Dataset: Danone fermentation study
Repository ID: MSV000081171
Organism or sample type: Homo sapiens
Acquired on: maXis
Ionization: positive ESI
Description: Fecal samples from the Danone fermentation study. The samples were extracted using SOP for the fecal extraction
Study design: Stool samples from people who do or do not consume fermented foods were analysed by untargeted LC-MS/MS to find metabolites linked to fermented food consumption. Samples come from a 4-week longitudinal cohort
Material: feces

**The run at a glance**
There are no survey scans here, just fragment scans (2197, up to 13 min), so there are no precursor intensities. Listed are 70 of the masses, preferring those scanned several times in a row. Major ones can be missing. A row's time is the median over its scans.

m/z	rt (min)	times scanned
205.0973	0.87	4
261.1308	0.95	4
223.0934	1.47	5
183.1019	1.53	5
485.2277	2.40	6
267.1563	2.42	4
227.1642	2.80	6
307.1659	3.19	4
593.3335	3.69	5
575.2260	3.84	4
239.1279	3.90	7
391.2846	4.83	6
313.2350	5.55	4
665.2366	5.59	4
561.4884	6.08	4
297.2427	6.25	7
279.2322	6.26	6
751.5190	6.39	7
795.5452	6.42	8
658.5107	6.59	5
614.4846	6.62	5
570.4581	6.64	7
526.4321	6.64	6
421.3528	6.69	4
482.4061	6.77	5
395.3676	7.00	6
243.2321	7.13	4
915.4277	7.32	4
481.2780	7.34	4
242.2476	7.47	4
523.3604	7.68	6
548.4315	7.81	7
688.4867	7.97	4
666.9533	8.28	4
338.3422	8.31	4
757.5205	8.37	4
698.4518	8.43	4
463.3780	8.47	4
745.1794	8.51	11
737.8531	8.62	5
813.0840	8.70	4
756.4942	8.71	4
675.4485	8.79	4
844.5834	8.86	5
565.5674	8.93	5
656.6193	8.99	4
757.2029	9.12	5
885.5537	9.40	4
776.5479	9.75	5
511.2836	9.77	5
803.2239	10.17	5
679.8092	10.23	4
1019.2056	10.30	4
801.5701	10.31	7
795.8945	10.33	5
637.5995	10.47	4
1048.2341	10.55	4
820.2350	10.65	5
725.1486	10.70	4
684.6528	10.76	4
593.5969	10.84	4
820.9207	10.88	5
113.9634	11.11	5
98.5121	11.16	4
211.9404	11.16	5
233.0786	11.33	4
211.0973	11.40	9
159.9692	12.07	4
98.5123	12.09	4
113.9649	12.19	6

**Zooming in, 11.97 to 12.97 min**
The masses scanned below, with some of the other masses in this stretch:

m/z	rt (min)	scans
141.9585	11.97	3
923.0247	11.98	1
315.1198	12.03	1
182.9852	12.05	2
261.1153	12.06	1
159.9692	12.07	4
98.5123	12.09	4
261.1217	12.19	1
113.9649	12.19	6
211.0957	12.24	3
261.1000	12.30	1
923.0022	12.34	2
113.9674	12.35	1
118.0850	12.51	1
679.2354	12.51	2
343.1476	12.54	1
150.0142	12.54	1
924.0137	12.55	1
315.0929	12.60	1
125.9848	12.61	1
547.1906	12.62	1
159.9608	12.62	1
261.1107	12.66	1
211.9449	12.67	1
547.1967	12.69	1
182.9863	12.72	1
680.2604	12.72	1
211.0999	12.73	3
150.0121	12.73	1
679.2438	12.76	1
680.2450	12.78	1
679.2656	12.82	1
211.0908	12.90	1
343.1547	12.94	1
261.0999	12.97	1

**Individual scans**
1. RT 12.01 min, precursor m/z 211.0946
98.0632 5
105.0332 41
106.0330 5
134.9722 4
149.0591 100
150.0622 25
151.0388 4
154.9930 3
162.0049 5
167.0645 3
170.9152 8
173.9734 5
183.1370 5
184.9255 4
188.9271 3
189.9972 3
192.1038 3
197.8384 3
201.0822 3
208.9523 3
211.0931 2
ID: Tentative composition C9H16NaO4+. This scan alone may not settle the call.

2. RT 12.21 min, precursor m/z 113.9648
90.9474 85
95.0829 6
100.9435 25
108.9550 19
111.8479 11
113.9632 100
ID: Likely iron adduct ion: FeC2H4NO+.

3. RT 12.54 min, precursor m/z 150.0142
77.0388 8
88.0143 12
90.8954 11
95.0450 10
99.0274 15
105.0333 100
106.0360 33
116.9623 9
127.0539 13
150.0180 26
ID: Small ions: 77.0388 C6H5+.

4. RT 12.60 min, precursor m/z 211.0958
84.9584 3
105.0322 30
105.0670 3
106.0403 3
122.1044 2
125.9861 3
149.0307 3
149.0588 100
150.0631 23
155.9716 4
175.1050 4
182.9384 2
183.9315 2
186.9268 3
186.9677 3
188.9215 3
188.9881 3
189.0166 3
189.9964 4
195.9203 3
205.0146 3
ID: [M+H]+ of C11H14O4, probably 2-(2-Hydroxyethoxy)ethyl benzoate, O=C(OCCOCCO)c1ccccc1. Likely class: Benzene and substituted derivatives. This scan alone may not settle the call.
Structure candidates for C11H14O4 [M+H]+, most likely first:
2-(2-Hydroxyethoxy)ethyl benzoate, O=C(OCCOCCO)c1ccccc1 0.76
something else 0.24

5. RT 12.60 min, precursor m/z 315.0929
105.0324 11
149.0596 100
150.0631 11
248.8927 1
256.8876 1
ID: Candidate ion formulas, none certain: C11H15N4O7+ 0.28.

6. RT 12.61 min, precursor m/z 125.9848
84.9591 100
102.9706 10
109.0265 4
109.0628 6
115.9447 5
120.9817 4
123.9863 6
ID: Likely calcium adduct ion: CaC3H4NO2+.

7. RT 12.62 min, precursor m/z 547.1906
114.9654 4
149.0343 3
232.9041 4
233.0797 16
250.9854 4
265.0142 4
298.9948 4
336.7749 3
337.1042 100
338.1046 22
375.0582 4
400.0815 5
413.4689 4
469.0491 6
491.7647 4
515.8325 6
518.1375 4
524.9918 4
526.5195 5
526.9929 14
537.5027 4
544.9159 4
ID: Tentative composition C30H31N2O6S+. This scan alone may not settle the call.

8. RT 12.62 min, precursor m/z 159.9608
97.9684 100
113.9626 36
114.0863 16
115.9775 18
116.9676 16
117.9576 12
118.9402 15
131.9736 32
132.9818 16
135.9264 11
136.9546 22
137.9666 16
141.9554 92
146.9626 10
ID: Reads as inorganic or metal-containing ion.

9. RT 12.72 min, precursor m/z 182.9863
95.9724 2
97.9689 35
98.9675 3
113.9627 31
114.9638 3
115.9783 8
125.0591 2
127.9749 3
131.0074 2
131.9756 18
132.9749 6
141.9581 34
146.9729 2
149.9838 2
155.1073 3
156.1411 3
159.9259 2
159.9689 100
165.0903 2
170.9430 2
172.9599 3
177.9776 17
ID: Reads as inorganic or metal-containing ion.

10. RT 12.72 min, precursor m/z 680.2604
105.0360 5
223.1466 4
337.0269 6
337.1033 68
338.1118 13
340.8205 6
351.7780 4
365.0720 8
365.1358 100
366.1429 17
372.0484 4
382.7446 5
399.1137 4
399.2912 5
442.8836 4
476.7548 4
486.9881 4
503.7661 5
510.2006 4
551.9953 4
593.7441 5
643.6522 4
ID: Candidate ion formulas, none certain: C38H38N3O9+ 0.09.

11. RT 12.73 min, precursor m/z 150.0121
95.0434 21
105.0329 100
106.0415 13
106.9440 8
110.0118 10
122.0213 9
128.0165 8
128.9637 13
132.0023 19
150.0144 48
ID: Losses from the precursor: H2O to 132.0023. Candidate ion formulas, none certain: C6H4N3S+ 0.21.

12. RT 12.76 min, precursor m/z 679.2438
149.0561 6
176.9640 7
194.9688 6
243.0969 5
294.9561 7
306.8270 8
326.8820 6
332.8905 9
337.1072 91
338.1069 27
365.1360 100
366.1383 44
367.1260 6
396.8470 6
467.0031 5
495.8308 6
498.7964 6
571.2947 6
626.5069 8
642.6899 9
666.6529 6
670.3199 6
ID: Ion C35H35N8O5S+, likely [M+H]+ of C35H34N8O5S; structure open. This scan alone may not settle the call.
Structure candidates for C35H34N8O5S [M+H]+, most likely first:
[C-]#[N+]C(=Cc1cc2c(s1)-c1ccc(N(C)CCOC(=O)NCc3ccc(COc4nc(N)nc5nc[nH]c45)cc3)cc1C2(C)C)C(=O)OC 0.24
COC(=O)C(C#N)=Cc1cc2c(s1)-c1ccc(N(C)CCOC(=O)NCc3ccc(COc4nc(N)nc5nc[nH]c45)cc3)cc1C2(C)C 0.12
something else 0.64

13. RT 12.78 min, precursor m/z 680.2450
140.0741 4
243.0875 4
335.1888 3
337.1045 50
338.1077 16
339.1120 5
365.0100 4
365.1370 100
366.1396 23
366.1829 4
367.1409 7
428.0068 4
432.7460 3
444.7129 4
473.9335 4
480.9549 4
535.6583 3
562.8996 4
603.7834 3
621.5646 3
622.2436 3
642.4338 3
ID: Tentative composition C35H35N8O5S+. What was isolated is the M+1 isotope of that ion.

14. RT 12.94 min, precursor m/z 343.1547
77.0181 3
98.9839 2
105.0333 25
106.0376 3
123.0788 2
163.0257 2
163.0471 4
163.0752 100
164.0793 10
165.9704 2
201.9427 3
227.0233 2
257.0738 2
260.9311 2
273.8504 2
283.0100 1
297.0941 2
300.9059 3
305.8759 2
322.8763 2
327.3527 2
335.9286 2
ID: Tentatively Di(propylene glycol) dibenzoate, CC(COCC(C)OC(=O)c1ccccc1)OC(=O)c1ccccc1 (C20H22O5, [M+H]+). This scan alone may not settle the call.
Structure candidates for C20H22O5 [M+H]+, most likely first:
Di(propylene glycol) dibenzoate, CC(COCC(C)OC(=O)c1ccccc1)OC(=O)c1ccccc1 0.58
2-(2-benzoyloxypropoxy)propyl benzoate, CC(COC(=O)c1ccccc1)OCC(C)OC(=O)c1ccccc1 0.07
3-(3-benzoyloxypropoxy)propyl benzoate, O=C(OCCCOCCCOC(=O)c1ccccc1)c1ccccc1 0.06
2-(1-benzoyloxypropan-2-yloxy)propyl benzoate, CC(COC(=O)c1ccccc1)OC(C)COC(=O)c1ccccc1 0.06
something else 0.23

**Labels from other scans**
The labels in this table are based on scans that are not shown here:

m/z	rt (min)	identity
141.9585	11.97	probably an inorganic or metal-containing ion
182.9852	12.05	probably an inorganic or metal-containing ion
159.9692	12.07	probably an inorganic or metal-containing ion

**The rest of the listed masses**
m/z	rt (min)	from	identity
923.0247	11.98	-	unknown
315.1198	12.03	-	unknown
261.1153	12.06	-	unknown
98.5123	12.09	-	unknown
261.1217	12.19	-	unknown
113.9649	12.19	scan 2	probably an iron adduct ion
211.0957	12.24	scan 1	tentatively C9H16NaO4+
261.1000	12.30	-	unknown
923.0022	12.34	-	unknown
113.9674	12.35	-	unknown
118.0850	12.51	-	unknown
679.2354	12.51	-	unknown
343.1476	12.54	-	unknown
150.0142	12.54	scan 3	unknown
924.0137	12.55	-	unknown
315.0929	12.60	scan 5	unknown
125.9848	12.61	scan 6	probably a calcium adduct ion
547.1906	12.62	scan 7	tentatively C30H31N2O6S+
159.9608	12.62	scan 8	probably an inorganic or metal-containing ion
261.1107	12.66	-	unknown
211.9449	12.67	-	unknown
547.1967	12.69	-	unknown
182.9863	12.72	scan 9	probably an inorganic or metal-containing ion
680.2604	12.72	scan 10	unknown
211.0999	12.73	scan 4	likely 2-(2-Hydroxyethoxy)ethyl benzoate, C11H14O4 [M+H]+, usually a lab contaminant
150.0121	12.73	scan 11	unknown
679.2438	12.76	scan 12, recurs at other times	probably C35H34N8O5S [M+H]+ (perhaps background, or a peak's tail)
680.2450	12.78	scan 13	perhaps an isotope peak of C35H35N8O5S+
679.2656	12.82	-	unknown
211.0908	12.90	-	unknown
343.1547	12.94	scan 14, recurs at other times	tentatively Di(propylene glycol) dibenzoate, C20H22O5 [M+H]+, usually a lab contaminant (perhaps background, or a peak's tail)
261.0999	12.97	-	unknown